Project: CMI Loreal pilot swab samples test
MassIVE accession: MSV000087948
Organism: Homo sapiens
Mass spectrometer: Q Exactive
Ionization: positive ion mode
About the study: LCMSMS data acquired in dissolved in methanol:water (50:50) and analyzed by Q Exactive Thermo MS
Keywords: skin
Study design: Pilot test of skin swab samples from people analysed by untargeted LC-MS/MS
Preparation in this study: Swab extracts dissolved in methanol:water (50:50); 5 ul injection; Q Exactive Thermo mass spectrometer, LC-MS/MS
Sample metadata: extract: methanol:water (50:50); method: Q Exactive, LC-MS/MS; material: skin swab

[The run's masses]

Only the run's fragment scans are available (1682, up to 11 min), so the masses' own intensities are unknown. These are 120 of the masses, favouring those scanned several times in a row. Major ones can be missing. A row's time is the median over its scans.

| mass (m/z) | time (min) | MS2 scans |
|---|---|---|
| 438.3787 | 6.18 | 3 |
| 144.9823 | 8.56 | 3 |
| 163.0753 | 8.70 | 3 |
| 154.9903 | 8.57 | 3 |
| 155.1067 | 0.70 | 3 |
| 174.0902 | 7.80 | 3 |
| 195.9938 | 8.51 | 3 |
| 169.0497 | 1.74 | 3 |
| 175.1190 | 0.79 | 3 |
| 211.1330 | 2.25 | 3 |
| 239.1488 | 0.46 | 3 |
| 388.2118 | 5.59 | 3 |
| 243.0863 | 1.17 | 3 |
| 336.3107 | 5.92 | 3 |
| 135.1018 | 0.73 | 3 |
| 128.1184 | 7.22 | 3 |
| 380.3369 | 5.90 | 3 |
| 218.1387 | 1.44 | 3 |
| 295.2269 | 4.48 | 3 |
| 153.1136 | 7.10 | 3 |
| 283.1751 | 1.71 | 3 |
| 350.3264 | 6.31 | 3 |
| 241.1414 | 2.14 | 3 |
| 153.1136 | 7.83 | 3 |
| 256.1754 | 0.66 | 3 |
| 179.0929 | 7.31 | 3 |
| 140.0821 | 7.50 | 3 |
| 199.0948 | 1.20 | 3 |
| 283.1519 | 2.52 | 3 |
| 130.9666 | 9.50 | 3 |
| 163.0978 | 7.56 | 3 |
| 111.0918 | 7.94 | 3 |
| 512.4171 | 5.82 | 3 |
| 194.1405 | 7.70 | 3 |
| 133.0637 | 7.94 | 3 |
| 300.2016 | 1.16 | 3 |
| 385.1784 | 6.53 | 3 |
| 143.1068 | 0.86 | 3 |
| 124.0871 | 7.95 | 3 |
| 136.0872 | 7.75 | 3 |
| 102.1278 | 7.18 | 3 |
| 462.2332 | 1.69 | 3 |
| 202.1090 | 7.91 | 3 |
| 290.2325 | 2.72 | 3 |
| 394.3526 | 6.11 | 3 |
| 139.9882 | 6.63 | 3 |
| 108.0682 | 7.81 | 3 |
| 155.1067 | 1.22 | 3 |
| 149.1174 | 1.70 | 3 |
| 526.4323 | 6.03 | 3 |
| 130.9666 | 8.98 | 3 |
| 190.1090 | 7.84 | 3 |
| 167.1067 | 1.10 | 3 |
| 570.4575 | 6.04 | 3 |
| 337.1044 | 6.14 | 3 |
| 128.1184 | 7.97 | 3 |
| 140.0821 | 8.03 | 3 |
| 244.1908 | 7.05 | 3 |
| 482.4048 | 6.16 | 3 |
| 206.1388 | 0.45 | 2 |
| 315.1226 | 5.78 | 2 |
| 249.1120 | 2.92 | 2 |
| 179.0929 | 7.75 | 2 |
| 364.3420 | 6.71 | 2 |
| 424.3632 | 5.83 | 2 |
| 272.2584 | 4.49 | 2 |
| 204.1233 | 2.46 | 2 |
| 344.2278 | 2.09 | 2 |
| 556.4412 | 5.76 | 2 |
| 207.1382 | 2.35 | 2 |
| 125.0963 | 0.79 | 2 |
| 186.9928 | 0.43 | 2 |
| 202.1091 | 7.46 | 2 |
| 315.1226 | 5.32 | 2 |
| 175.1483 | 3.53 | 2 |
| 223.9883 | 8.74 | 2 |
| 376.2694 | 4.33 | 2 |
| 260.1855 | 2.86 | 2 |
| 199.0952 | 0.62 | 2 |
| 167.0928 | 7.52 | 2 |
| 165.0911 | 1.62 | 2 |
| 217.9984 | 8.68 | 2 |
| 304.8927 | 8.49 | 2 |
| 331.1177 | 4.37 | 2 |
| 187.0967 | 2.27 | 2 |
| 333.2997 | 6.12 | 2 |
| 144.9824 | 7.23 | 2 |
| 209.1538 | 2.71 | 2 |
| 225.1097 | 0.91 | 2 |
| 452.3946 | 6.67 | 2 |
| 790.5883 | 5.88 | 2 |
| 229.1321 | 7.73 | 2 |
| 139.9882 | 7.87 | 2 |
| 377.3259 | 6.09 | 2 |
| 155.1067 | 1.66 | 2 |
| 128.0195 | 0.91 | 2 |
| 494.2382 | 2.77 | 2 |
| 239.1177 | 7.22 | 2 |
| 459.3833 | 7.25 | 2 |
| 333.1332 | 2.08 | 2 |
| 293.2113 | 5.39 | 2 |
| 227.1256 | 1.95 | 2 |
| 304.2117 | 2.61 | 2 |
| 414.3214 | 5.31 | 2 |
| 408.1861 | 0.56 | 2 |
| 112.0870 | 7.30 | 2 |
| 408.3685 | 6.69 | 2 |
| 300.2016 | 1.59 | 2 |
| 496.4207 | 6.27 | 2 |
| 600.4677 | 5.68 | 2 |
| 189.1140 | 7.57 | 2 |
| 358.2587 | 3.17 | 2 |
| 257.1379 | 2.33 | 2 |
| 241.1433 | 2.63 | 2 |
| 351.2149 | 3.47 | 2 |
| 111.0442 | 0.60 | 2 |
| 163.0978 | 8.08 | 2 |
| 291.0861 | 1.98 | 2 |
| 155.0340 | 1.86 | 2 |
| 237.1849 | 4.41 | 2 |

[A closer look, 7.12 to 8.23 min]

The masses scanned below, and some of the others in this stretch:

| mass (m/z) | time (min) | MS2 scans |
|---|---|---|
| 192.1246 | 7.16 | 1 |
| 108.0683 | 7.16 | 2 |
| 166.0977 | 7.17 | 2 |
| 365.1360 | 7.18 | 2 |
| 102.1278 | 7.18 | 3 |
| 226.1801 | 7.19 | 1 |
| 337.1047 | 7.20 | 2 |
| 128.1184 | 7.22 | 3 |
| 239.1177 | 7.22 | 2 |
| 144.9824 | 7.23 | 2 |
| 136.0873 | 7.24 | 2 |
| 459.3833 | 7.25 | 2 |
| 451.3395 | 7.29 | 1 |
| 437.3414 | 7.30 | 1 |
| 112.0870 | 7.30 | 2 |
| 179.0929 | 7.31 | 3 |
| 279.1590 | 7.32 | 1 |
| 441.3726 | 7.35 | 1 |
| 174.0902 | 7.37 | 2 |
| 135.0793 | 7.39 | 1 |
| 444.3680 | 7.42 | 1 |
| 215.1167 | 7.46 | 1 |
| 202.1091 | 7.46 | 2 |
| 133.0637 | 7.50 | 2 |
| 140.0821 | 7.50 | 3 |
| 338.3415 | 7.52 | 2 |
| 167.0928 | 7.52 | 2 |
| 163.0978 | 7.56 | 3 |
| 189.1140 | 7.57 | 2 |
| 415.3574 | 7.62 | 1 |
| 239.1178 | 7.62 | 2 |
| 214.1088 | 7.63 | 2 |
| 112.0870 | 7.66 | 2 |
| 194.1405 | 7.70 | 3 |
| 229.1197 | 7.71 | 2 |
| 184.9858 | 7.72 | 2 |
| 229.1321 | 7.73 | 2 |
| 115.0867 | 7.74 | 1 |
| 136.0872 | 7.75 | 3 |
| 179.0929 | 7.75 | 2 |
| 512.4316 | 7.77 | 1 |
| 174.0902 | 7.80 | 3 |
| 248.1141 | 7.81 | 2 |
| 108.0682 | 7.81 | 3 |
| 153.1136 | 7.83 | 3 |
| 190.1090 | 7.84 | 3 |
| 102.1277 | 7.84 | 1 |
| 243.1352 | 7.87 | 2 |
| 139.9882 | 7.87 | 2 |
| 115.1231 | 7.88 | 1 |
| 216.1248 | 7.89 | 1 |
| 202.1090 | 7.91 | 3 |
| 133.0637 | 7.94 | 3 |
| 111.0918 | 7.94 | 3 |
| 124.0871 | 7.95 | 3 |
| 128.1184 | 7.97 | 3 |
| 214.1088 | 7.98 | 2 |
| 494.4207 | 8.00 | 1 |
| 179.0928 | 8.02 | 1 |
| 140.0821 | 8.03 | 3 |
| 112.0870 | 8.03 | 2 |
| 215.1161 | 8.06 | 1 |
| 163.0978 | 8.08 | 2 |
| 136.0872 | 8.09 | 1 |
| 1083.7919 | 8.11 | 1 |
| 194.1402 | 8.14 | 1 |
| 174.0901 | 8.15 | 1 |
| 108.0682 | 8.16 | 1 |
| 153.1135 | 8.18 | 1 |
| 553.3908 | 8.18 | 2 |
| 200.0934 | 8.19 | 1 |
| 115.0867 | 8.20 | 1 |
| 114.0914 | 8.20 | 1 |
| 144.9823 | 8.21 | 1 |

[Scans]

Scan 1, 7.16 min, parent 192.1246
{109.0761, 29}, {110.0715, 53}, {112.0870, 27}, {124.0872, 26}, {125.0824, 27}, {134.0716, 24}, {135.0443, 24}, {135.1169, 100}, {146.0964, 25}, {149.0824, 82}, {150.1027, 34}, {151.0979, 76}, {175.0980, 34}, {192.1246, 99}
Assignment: Tentative composition C9H14N5+.
Peaks: m/z 192.1246 C9H14N5+ precursor; m/z 175.0980 C9H11N4+ loss of NH3; m/z 151.0979 C7H11N4+ loss of C2H3N; m/z 150.1027 C8H12N3+ loss of CH2N2; m/z 149.0824 C7H9N4+ loss of C2H5N; m/z 134.0716 C7H8N3+ loss of C2H6N2; m/z 125.0824 C5H9N4+ loss of C4H5N; m/z 124.0872 C6H10N3+ loss of C3H4N2; m/z 112.0870 C5H10N3+ loss of C4H4N2; m/z 110.0715 C5H8N3+ loss of C4H6N2; m/z 109.0761 C6H9N2+ loss of C3H5N3

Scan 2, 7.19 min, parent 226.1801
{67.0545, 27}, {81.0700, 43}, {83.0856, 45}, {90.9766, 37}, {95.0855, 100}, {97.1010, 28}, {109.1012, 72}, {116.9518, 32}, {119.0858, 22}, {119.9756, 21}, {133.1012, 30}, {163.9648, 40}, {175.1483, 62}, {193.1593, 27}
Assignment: Tentative composition C13H24NO2+.
Peaks: m/z 133.1012 C10H13+; m/z 119.0858 C9H11+; m/z 109.1012 C8H13+; m/z 97.1010 C7H13+; m/z 95.0855 C7H11+; m/z 83.0856 C6H11+; m/z 81.0700 C6H9+; m/z 67.0545 C5H7+

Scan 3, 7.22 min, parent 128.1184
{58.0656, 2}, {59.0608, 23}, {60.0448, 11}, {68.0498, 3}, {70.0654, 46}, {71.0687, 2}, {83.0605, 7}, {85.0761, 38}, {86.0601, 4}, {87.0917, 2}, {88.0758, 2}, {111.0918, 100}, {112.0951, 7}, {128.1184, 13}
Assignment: Composition C6H14N3+; not identified further.
Peaks: m/z 128.1184 C6H14N3+ precursor; m/z 111.0918 C6H11N2+ loss of NH3; m/z 85.0761 C4H9N2+ loss of C2H5N; m/z 83.0605 C4H7N2+ loss of C2H7N; m/z 70.0654 C4H8N+ loss of C2H6N2; m/z 59.0608 C2H7N2+ loss of C4H7N
Possible structures for C6H13N3 [M+H]+ (probability): 2-(2-methyl-4,5-dihydroimidazol-1-yl)ethanamine, CC1=NCCN1CCN (0.10); other (0.90)

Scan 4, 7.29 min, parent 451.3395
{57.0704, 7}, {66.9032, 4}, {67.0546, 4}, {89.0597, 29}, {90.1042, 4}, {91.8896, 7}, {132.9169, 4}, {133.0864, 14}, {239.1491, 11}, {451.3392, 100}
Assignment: By mass alone: 133.0864 C6H13O3+, 89.0597 C4H9O2+, 67.0546 C5H7+. Possible markers: 133.0864 (polyethylene glycol unit), 89.0597 (polyethylene glycol unit). No formula scored well. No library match.

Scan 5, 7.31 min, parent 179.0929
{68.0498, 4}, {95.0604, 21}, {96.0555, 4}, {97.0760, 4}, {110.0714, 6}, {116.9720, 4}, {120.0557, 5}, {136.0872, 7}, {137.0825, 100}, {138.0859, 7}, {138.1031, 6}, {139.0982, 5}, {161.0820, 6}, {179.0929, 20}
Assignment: C8H11N4O+; most likely C8H10N4O as [M+H]+. No structure assigned.
Peaks: m/z 179.0929 C8H11N4O+ precursor; m/z 161.0820 C8H9N4+ loss of H2O; m/z 137.0825 C6H9N4+ loss of C2H2O; m/z 136.0872 C7H10N3+ loss of HNCO; m/z 120.0557 C6H6N3+ loss of C2H5NO; m/z 110.0714 C5H8N3+ loss of C3H3NO; m/z 97.0760 C5H9N2+ loss of C3H2N2O; m/z 96.0555 C4H6N3+ loss of C4H5NO; m/z 95.0604 C5H7N2+ loss of C3H4N2O

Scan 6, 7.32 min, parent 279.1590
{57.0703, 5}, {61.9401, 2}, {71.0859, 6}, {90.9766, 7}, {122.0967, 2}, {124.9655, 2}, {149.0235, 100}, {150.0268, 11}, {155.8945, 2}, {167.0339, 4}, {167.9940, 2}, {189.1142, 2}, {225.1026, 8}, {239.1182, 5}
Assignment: C16H23O4+; most likely C16H22O4 as [M+H]+. No structure assigned.
Peaks: m/z 167.0339 C8H7O4+; m/z 149.0235 C8H5O3+; m/z 71.0859 C5H11+; m/z 57.0703 C4H9+
Possible structures for C16H22O4 [M+H]+ (probability): Diisobutyl phthalate, CC(C)COC(=O)c1ccccc1C(=O)OCC(C)C (0.29); Octyl hydrogen phthalate, CCCCCCCCOC(=O)c1ccccc1C(=O)O (0.10); MEHP, CCCCC(CC)COC(=O)c1ccccc1C(=O)O (0.09); Dibutyl phthalate, CCCCOC(=O)c1ccccc1C(=O)OCCCC (0.08); other (0.44)

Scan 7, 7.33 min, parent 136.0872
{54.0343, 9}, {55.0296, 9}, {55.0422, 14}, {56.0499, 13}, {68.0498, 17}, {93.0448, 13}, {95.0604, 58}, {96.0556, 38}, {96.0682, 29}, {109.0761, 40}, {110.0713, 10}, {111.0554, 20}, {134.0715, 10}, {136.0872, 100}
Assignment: Composition C7H10N3+; not identified further.
Peaks: m/z 136.0872 C7H10N3+ precursor; m/z 110.0713 C5H8N3+ loss of C2H2; m/z 109.0761 C6H9N2+ loss of HCN; m/z 96.0556 C4H6N3+ loss of C3H4; m/z 95.0604 C5H7N2+ loss of C2H3N; m/z 93.0448 C5H5N2+ loss of C2H5N; m/z 68.0498 C4H6N+ loss of C3H4N2; m/z 56.0499 C3H6N+ loss of C4H4N2; m/z 55.0296 C2H3N2+ loss of C5H7N; m/z 54.0343 C3H4N+ loss of C4H6N2

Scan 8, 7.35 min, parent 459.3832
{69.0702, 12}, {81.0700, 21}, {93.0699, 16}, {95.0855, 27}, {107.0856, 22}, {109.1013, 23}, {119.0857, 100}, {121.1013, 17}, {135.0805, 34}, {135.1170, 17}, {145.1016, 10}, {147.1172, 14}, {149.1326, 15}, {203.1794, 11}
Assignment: Composition C30H51O3+; not identified further.
Peaks: m/z 203.1794 C15H23+; m/z 149.1326 C11H17+; m/z 147.1172 C11H15+; m/z 145.1016 C11H13+; m/z 135.1170 C10H15+; m/z 135.0805 C9H11O+; m/z 121.1013 C9H13+; m/z 119.0857 C9H11+; m/z 109.1013 C8H13+; m/z 107.0856 C8H11+; m/z 95.0855 C7H11+; m/z 93.0699 C7H9+; m/z 81.0700 C6H9+; m/z 69.0702 C5H9+

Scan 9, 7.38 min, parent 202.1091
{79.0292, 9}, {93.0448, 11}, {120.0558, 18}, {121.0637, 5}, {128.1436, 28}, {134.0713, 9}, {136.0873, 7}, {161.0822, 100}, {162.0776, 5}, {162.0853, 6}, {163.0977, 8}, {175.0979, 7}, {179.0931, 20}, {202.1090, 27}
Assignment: Composition C10H12N5+; not identified further.
Peaks: m/z 202.1090 C10H12N5+ precursor; m/z 175.0979 C9H11N4+ loss of HCN; m/z 163.0977 C8H11N4+ loss of C2HN; m/z 162.0776 C7H8N5+ loss of C3H4; m/z 161.0822 C8H9N4+ loss of C2H3N; m/z 136.0873 C7H10N3+ loss of C3H2N2; m/z 134.0713 C7H8N3+ loss of C3H4N2; m/z 120.0558 C6H6N3+ loss of C4H6N2; m/z 93.0448 C5H5N2+; m/z 79.0292 C4H3N2+

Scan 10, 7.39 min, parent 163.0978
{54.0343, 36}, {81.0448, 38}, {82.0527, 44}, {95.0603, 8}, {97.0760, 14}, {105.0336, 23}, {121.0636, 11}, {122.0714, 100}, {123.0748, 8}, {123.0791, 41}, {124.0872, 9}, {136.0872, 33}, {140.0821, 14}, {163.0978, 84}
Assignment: Composition C8H11N4+; not identified further.
Peaks: m/z 163.0978 C8H11N4+ precursor; m/z 136.0872 C7H10N3+ loss of HCN; m/z 124.0872 C6H10N3+ loss of C2HN; m/z 123.0791 C6H9N3+•; m/z 122.0714 C6H8N3+ loss of C2H3N; m/z 121.0636 C6H7N3+•; m/z 97.0760 C5H9N2+ loss of C3H2N2; m/z 95.0603 C5H7N2+ loss of C3H4N2; m/z 81.0448 C4H5N2+ loss of C4H6N2; m/z 54.0343 C3H4N+

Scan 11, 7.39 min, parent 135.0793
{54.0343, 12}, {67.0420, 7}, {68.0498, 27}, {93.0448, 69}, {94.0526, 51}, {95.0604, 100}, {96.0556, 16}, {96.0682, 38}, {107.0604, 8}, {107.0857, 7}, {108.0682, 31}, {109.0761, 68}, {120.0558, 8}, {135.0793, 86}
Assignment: Precursor loses HCN to 108.0682. By mass alone: 120.0558 C6H6N3+, 107.0857 C8H11+, 107.0604 C6H7N2+, 96.0556 C4H6N3+, 95.0604 C5H7N2+, 93.0448 C5H5N2+, 68.0498 C4H6N+. No formula scored well. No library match.

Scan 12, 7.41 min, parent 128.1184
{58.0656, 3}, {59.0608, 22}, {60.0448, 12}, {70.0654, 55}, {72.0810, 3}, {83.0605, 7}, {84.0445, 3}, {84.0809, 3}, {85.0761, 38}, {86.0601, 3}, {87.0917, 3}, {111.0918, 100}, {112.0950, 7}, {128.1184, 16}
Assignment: Composition C6H14N3+; not identified further.
Peaks: m/z 128.1184 C6H14N3+ precursor; m/z 111.0918 C6H11N2+ loss of NH3; m/z 85.0761 C4H9N2+ loss of C2H5N; m/z 83.0605 C4H7N2+ loss of C2H7N; m/z 70.0654 C4H8N+ loss of C2H6N2; m/z 59.0608 C2H7N2+ loss of C4H7N
Possible structures for C6H13N3 [M+H]+ (probability): 2-(2-methyl-4,5-dihydroimidazol-1-yl)ethanamine, CC1=NCCN1CCN (0.10); other (0.90)

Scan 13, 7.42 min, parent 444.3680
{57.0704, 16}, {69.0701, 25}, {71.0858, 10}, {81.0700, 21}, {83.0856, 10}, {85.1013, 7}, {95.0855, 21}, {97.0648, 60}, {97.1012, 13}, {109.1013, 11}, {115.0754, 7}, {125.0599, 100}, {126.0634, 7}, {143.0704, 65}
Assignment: C25H50NO5+; most likely C25H46O5 as [M+NH4]+. No structure assigned.
Peaks: m/z 143.0704 C7H11O3+; m/z 125.0599 C7H9O2+; m/z 115.0754 C6H11O2+; m/z 109.1013 C8H13+; m/z 97.1012 C7H13+; m/z 97.0648 C6H9O+; m/z 95.0855 C7H11+; m/z 85.1013 C6H13+; m/z 83.0856 C6H11+; m/z 81.0700 C6H9+; m/z 71.0858 C5H11+; m/z 69.0701 C5H9+; m/z 57.0704 C4H9+

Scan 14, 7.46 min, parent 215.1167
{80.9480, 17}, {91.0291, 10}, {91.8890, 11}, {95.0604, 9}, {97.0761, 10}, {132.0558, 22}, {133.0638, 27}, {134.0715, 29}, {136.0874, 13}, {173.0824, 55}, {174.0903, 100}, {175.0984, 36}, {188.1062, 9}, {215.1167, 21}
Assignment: By mass alone: 173.0824 C9H9N4+, 97.0761 C5H9N2+, 95.0604 C5H7N2+, 91.0291 C5H3N2+. No formula scored well. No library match.

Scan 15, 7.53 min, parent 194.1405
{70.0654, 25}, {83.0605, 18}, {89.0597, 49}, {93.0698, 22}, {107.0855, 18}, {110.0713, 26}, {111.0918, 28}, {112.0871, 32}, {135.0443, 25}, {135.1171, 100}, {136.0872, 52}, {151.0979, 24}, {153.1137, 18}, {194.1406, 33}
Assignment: Composition C9H16N5+; not identified further. This ion alone may not settle the call.
Peaks: m/z 194.1406 C9H16N5+ precursor; m/z 153.1137 C7H13N4+ loss of C2H3N; m/z 151.0979 C7H11N4+ loss of C2H5N; m/z 136.0872 C7H10N3+ loss of C2H6N2; m/z 112.0871 C5H10N3+ loss of C4H6N2; m/z 111.0918 C6H11N2+ loss of C3H5N3; m/z 110.0713 C5H8N3+ loss of C4H8N2; m/z 83.0605 C4H7N2+; m/z 70.0654 C4H8N+

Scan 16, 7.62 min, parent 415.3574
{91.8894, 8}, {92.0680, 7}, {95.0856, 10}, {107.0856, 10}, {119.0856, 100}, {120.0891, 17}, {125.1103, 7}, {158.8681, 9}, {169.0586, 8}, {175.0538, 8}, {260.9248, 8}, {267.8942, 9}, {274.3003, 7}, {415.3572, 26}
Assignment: C28H47O2+; most likely C28H46O2 as [M+H]+. No structure assigned. This scan alone may not settle the call.
Peaks: m/z 415.3572 C28H47O2+ precursor; m/z 119.0856 C9H11+; m/z 107.0856 C8H11+; m/z 95.0856 C7H11+
Possible structures for C28H46O2 [M+H]+ (probability): CC(C)C(C)CCC(C)C1CCC2C3C(C=O)=C4CC(O)CCC4(C)C3CCC12C (0.28); 7-Ketocampesterol, CC(C)C(C)CCC(C)C1CCC2C3C(=O)C=C4CC(O)CCC4(C)C3CCC12C (0.09); CC(C)C(C)CCC(C)C1CCC2C3CCC4CC(=O)CCC4(C)C3C(=O)CC12C (0.09); 4alpha-formyl-5alpha-cholest-8-en-3beta-ol, CC(C)CCCC(C)C1CCC2C3=C(CCC21C)C1(C)CCC(O)C(C=O)C1CC3 (0.07); CCC(CCCC1CCC2C3C(=O)C=C4CC(O)CCC4(C)C3CCC12C)C(C)C (0.06); other (0.41)

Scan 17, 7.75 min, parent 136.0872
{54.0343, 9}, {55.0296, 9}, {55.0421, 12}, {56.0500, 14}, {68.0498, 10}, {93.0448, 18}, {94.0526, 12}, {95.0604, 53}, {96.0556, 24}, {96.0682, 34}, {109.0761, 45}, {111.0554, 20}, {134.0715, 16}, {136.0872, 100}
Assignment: Composition C7H10N3+; not identified further.
Peaks: m/z 136.0872 C7H10N3+ precursor; m/z 109.0761 C6H9N2+ loss of HCN; m/z 96.0556 C4H6N3+ loss of C3H4; m/z 95.0604 C5H7N2+ loss of C2H3N; m/z 94.0526 C5H6N2+•; m/z 93.0448 C5H5N2+ loss of C2H5N; m/z 68.0498 C4H6N+ loss of C3H4N2; m/z 56.0500 C3H6N+ loss of C4H4N2; m/z 55.0296 C2H3N2+ loss of C5H7N; m/z 54.0343 C3H4N+ loss of C4H6N2

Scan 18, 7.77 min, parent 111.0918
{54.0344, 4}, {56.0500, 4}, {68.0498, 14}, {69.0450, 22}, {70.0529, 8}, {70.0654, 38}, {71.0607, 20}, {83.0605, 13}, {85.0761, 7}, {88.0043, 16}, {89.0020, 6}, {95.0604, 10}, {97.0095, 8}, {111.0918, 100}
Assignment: Composition C6H11N2+; not identified further.
Peaks: m/z 111.0918 C6H11N2+ precursor; m/z 95.0604 C5H7N2+ loss of CH4; m/z 85.0761 C4H9N2+ loss of C2H2; m/z 83.0605 C4H7N2+ loss of C2H4; m/z 71.0607 C3H7N2+ loss of C3H4; m/z 70.0654 C4H8N+ loss of C2H3N; m/z 69.0450 C3H5N2+ loss of C3H6; m/z 68.0498 C4H6N+ loss of C2H5N; m/z 56.0500 C3H6N+ loss of C3H5N; m/z 54.0344 C3H4N+ loss of C3H7N

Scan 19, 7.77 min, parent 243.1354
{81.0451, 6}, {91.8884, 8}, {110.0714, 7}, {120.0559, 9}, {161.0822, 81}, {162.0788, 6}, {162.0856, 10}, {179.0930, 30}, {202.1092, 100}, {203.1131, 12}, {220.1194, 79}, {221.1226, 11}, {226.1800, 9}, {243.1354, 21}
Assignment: Composition C12H15N6+; not identified further. This ion alone may not settle the call.
Peaks: m/z 243.1354 C12H15N6+ precursor; m/z 202.1092 C10H12N5+ loss of C2H3N; m/z 161.0822 C8H9N4+ loss of C4H6N2; m/z 120.0559 C6H6N3+; m/z 110.0714 C5H8N3+; m/z 81.0451 C4H5N2+

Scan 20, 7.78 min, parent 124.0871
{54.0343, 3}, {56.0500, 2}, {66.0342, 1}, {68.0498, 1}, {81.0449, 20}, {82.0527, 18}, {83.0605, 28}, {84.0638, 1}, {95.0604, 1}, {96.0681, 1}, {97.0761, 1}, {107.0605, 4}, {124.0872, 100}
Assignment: Composition C6H10N3+; not identified further.
Peaks: m/z 124.0872 C6H10N3+ precursor; m/z 107.0605 C6H7N2+ loss of NH3; m/z 97.0761 C5H9N2+ loss of HCN; m/z 95.0604 C5H7N2+ loss of CH3N; m/z 83.0605 C4H7N2+ loss of C2H3N; m/z 81.0449 C4H5N2+ loss of C2H5N; m/z 68.0498 C4H6N+ loss of C2H4N2; m/z 56.0500 C3H6N+ loss of C3H4N2; m/z 54.0343 C3H4N+ loss of C3H6N2

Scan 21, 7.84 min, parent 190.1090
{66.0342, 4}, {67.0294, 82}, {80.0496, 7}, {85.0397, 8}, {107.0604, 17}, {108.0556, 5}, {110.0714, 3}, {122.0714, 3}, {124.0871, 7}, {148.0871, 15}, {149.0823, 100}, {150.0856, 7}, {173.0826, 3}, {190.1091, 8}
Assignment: Composition C9H12N5+; not identified further.
Peaks: m/z 190.1091 C9H12N5+ precursor; m/z 149.0823 C7H9N4+ loss of C2H3N; m/z 148.0871 C8H10N3+ loss of CH2N2; m/z 124.0871 C6H10N3+ loss of C3H2N2; m/z 108.0556 C5H6N3+ loss of C4H6N2; m/z 107.0604 C6H7N2+ loss of C3H5N3; m/z 80.0496 C5H6N+; m/z 67.0294 C3H3N2+

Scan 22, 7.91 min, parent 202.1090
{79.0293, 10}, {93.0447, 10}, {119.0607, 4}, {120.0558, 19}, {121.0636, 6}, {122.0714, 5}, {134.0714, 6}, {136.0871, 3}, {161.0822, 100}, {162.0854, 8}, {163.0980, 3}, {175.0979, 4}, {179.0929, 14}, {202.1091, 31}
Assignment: Composition C10H12N5+; not identified further.
Peaks: m/z 202.1091 C10H12N5+ precursor; m/z 161.0822 C8H9N4+ loss of C2H3N; m/z 134.0714 C7H8N3+ loss of C3H4N2; m/z 122.0714 C6H8N3+ loss of C4H4N2; m/z 120.0558 C6H6N3+ loss of C4H6N2; m/z 93.0447 C5H5N2+; m/z 79.0293 C4H3N2+

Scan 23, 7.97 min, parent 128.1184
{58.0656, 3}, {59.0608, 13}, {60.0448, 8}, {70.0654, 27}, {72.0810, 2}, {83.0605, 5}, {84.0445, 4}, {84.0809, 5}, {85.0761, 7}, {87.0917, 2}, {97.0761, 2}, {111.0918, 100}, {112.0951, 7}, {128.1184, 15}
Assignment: Composition C6H14N3+; not identified further.
Peaks: m/z 128.1184 C6H14N3+ precursor; m/z 111.0918 C6H11N2+ loss of NH3; m/z 85.0761 C4H9N2+ loss of C2H5N; m/z 84.0809 C5H10N+ loss of CH4N2; m/z 83.0605 C4H7N2+ loss of C2H7N; m/z 70.0654 C4H8N+ loss of C2H6N2; m/z 59.0608 C2H7N2+ loss of C4H7N
Possible structures for C6H13N3 [M+H]+ (probability): 2-(2-methyl-4,5-dihydroimidazol-1-yl)ethanamine, CC1=NCCN1CCN (0.10); other (0.90)

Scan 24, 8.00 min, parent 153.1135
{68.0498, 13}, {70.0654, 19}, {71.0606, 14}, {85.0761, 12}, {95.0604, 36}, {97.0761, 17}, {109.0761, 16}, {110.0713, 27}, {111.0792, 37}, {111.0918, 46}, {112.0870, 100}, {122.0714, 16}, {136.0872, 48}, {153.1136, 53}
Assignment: Composition C7H13N4+; not identified further.
Peaks: m/z 153.1136 C7H13N4+ precursor; m/z 136.0872 C7H10N3+ loss of NH3; m/z 122.0714 C6H8N3+ loss of CH5N; m/z 112.0870 C5H10N3+ loss of C2H3N; m/z 111.0918 C6H11N2+ loss of CH2N2; m/z 110.0713 C5H8N3+ loss of C2H5N; m/z 109.0761 C6H9N2+ loss of CH4N2; m/z 97.0761 C5H9N2+ loss of C2H4N2; m/z 95.0604 C5H7N2+ loss of C2H6N2; m/z 85.0761 C4H9N2+ loss of C3H4N2; m/z 71.0606 C3H7N2+ loss of C4H6N2; m/z 70.0654 C4H8N+ loss of C3H5N3; m/z 68.0498 C4H6N+ loss of C3H7N3

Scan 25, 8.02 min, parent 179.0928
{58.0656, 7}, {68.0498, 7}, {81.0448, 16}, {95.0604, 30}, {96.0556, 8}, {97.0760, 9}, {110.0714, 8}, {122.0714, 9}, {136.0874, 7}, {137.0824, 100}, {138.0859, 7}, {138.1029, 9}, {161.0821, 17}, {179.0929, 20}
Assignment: Composition C8H11N4O+; not identified further.
Peaks: m/z 179.0929 C8H11N4O+ precursor; m/z 161.0821 C8H9N4+ loss of H2O; m/z 137.0824 C6H9N4+ loss of C2H2O; m/z 136.0874 C7H10N3+ loss of HNCO; m/z 122.0714 C6H8N3+ loss of C2H3NO; m/z 110.0714 C5H8N3+ loss of C3H3NO; m/z 97.0760 C5H9N2+ loss of C3H2N2O; m/z 96.0556 C4H6N3+ loss of C4H5NO; m/z 95.0604 C5H7N2+ loss of C3H4N2O; m/z 81.0448 C4H5N2+ loss of C4H6N2O; m/z 68.0498 C4H6N+; m/z 58.0656 C3H8N+

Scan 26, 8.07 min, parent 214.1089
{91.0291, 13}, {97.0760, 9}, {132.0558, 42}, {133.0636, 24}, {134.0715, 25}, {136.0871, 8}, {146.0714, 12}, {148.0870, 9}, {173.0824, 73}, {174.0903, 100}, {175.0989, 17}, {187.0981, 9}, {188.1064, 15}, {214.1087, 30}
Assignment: Composition C11H12N5+; not identified further.
Peaks: m/z 214.1087 C11H12N5+ precursor; m/z 188.1064 C10H12N4+•; m/z 187.0981 C10H11N4+ loss of HCN; m/z 175.0989 C9H11N4+ loss of C2HN; m/z 174.0903 C9H10N4+•; m/z 173.0824 C9H9N4+ loss of C2H3N; m/z 148.0870 C8H10N3+ loss of C3H2N2; m/z 146.0714 C8H8N3+ loss of C3H4N2; m/z 136.0871 C7H10N3+ loss of C4H2N2; m/z 134.0715 C7H8N3+ loss of C4H4N2; m/z 133.0636 C7H7N3+•; m/z 132.0558 C7H6N3+ loss of C4H6N2; m/z 97.0760 C5H9N2+; m/z 91.0291 C5H3N2+

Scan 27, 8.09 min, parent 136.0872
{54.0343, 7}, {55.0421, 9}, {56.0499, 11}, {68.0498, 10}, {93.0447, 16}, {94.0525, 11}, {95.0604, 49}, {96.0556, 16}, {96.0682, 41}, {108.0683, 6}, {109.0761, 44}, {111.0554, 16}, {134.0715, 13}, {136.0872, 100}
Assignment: Composition C7H10N3+; not identified further.
Peaks: m/z 136.0872 C7H10N3+ precursor; m/z 109.0761 C6H9N2+ loss of HCN; m/z 108.0683 C6H8N2+•; m/z 96.0556 C4H6N3+ loss of C3H4; m/z 95.0604 C5H7N2+ loss of C2H3N; m/z 94.0525 C5H6N2+•; m/z 93.0447 C5H5N2+ loss of C2H5N; m/z 68.0498 C4H6N+ loss of C3H4N2; m/z 56.0499 C3H6N+ loss of C4H4N2; m/z 54.0343 C3H4N+ loss of C4H6N2

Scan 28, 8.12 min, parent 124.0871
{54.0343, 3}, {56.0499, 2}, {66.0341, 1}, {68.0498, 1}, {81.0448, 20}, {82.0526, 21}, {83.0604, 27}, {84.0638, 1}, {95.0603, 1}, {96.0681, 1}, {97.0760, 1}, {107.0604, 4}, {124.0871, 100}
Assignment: Composition C6H10N3+; not identified further.
Peaks: m/z 124.0871 C6H10N3+ precursor; m/z 107.0604 C6H7N2+ loss of NH3; m/z 97.0760 C5H9N2+ loss of HCN; m/z 83.0604 C4H7N2+ loss of C2H3N; m/z 81.0448 C4H5N2+ loss of C2H5N; m/z 68.0498 C4H6N+ loss of C2H4N2; m/z 56.0499 C3H6N+ loss of C3H4N2; m/z 54.0343 C3H4N+ loss of C3H6N2

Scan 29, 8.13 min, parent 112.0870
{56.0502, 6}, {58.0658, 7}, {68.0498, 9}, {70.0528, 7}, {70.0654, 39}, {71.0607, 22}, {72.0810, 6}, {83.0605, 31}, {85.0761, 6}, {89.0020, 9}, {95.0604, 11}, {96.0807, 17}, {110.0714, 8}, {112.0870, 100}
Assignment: Composition C5H10N3+; not identified further.
Peaks: m/z 112.0870 C5H10N3+ precursor; m/z 95.0604 C5H7N2+ loss of NH3; m/z 85.0761 C4H9N2+ loss of HCN; m/z 83.0605 C4H7N2+ loss of CH3N; m/z 72.0810 C4H10N+ loss of CN2; m/z 71.0607 C3H7N2+ loss of C2H3N; m/z 70.0654 C4H8N+ loss of CH2N2; m/z 68.0498 C4H6N+ loss of CH4N2; m/z 58.0658 C3H8N+ loss of C2H2N2; m/z 56.0502 C3H6N+ loss of C2H4N2

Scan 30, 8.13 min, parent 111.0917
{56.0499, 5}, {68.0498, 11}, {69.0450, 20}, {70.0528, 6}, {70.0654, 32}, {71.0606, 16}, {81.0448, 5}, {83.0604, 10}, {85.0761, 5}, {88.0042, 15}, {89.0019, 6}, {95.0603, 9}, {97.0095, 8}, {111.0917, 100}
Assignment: Composition C6H11N2+; not identified further.
Peaks: m/z 111.0917 C6H11N2+ precursor; m/z 95.0603 C5H7N2+ loss of CH4; m/z 85.0761 C4H9N2+ loss of C2H2; m/z 83.0604 C4H7N2+ loss of C2H4; m/z 81.0448 C4H5N2+ loss of C2H6; m/z 71.0606 C3H7N2+ loss of C3H4; m/z 70.0654 C4H8N+ loss of C2H3N; m/z 69.0450 C3H5N2+ loss of C3H6; m/z 68.0498 C4H6N+ loss of C2H5N; m/z 56.0499 C3H6N+ loss of C3H5N

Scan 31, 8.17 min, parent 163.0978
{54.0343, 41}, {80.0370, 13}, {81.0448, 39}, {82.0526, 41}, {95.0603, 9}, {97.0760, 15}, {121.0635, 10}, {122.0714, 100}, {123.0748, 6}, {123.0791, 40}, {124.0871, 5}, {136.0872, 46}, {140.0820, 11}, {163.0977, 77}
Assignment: Composition C8H11N4+; not identified further.
Peaks: m/z 163.0977 C8H11N4+ precursor; m/z 136.0872 C7H10N3+ loss of HCN; m/z 124.0871 C6H10N3+ loss of C2HN; m/z 123.0791 C6H9N3+•; m/z 122.0714 C6H8N3+ loss of C2H3N; m/z 121.0635 C6H7N3+•; m/z 97.0760 C5H9N2+ loss of C3H2N2; m/z 95.0603 C5H7N2+ loss of C3H4N2; m/z 81.0448 C4H5N2+ loss of C4H6N2; m/z 80.0370 C4H4N2+•; m/z 54.0343 C3H4N+

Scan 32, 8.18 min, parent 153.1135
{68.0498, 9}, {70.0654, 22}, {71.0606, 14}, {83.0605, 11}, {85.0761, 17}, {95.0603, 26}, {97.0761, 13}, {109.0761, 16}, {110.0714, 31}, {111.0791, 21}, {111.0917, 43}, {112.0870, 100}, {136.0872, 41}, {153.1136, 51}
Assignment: Composition C7H13N4+; not identified further.
Peaks: m/z 153.1136 C7H13N4+ precursor; m/z 136.0872 C7H10N3+ loss of NH3; m/z 112.0870 C5H10N3+ loss of C2H3N; m/z 111.0917 C6H11N2+ loss of CH2N2; m/z 110.0714 C5H8N3+ loss of C2H5N; m/z 109.0761 C6H9N2+ loss of CH4N2; m/z 97.0761 C5H9N2+ loss of C2H4N2; m/z 95.0603 C5H7N2+ loss of C2H6N2; m/z 85.0761 C4H9N2+ loss of C3H4N2; m/z 83.0605 C4H7N2+ loss of C3H6N2; m/z 71.0606 C3H7N2+ loss of C4H6N2; m/z 70.0654 C4H8N+ loss of C3H5N3; m/z 68.0498 C4H6N+ loss of C3H7N3

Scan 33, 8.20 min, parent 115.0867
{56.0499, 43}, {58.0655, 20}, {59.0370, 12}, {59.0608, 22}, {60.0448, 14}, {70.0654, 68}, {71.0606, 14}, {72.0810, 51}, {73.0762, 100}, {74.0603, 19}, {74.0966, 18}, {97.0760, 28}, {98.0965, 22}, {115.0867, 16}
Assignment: C5H11N2O+; most likely C5H10N2O as [M+H]+. No structure assigned.
Peaks: m/z 115.0867 C5H11N2O+ precursor; m/z 97.0760 C5H9N2+ loss of H2O; m/z 74.0603 C3H8NO+ loss of C2H3N; m/z 73.0762 C3H9N2+ loss of C2H2O; m/z 72.0810 C4H10N+ loss of HNCO; m/z 71.0606 C3H7N2+ loss of C2H4O; m/z 70.0654 C4H8N+ loss of CH3NO; m/z 60.0448 C2H6NO+ loss of C3H5N; m/z 59.0608 C2H7N2+ loss of C3H4O; m/z 58.0655 C3H8N+ loss of C2H3NO; m/z 56.0499 C3H6N+ loss of C2H5NO

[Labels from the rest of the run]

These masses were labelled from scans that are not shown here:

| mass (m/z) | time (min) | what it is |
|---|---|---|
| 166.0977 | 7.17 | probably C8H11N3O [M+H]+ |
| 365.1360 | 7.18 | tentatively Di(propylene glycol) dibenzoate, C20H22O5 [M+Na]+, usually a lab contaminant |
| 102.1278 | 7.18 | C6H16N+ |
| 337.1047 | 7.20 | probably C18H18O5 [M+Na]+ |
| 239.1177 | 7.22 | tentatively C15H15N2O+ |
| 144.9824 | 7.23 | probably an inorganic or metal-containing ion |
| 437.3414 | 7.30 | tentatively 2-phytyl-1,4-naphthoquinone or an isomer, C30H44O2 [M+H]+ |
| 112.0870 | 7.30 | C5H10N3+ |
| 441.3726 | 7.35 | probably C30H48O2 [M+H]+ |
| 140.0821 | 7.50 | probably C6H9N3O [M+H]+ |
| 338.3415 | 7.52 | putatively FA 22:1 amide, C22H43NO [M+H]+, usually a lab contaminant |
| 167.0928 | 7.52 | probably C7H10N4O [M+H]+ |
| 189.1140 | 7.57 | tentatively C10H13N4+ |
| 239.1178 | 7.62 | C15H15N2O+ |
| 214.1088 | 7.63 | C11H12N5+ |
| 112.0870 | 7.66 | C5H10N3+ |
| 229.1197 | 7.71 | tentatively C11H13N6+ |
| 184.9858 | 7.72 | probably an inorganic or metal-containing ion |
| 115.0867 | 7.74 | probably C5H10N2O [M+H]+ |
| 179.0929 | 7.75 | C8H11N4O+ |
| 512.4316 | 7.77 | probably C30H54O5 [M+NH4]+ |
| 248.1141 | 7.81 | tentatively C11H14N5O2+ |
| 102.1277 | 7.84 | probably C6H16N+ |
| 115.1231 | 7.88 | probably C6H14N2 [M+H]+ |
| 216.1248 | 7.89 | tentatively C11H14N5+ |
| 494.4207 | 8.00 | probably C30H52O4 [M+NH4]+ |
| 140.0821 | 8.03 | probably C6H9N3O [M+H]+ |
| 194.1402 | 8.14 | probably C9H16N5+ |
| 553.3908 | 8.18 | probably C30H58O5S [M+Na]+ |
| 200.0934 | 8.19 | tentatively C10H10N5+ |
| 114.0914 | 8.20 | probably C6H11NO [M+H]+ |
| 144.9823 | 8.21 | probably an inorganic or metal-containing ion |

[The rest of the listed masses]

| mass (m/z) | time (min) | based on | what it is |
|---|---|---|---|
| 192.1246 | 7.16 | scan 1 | tentatively C9H14N5+ |
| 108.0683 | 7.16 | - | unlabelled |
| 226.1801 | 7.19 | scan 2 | tentatively C13H24NO2+ |
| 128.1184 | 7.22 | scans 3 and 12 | C6H14N3+ |
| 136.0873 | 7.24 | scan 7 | C7H10N3+ |
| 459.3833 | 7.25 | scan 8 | C30H51O3+ |
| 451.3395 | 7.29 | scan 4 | unlabelled |
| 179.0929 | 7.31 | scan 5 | probably C8H10N4O [M+H]+ |
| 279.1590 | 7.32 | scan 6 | probably C16H22O4 [M+H]+ |
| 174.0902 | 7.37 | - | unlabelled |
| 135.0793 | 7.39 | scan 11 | unlabelled |
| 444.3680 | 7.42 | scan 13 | probably C25H46O5 [M+NH4]+ |
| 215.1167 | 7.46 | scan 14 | unlabelled |
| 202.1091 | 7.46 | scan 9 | C10H12N5+ |
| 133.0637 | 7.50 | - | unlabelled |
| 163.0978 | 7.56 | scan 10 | C8H11N4+ |
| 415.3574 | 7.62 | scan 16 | probably C28H46O2 [M+H]+ |
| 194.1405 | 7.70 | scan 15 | probably C9H16N5+ |
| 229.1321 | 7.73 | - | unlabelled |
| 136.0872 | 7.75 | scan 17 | C7H10N3+ |
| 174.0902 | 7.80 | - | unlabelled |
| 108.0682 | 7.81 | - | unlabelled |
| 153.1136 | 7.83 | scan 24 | C7H13N4+ |
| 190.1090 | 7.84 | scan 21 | C9H12N5+ |
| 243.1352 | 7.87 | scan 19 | probably C12H15N6+ |
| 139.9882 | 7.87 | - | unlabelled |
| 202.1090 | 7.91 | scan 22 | C10H12N5+ |
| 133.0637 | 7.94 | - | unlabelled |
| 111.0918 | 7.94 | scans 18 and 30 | C6H11N2+ |
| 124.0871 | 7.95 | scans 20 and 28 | C6H10N3+ |
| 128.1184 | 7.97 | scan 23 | C6H14N3+ |
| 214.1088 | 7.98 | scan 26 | C11H12N5+ |
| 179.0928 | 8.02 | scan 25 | C8H11N4O+ |
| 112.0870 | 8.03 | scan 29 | C5H10N3+ |
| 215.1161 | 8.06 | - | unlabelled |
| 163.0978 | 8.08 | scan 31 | C8H11N4+ |
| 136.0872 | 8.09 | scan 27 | C7H10N3+ |
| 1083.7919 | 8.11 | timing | probably [2M+Na]+ of the molecule that gives 553.3908 (C30H58O5S) |
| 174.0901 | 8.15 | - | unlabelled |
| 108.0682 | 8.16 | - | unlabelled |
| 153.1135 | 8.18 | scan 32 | C7H13N4+ |
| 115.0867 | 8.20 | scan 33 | probably C5H10N2O [M+H]+ |

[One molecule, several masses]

- At 8.18 min, 2 masses probably come from one molecule, C30H58O5S: 553.3908 [M+Na]+ and 1083.7919 [2M+Na]+.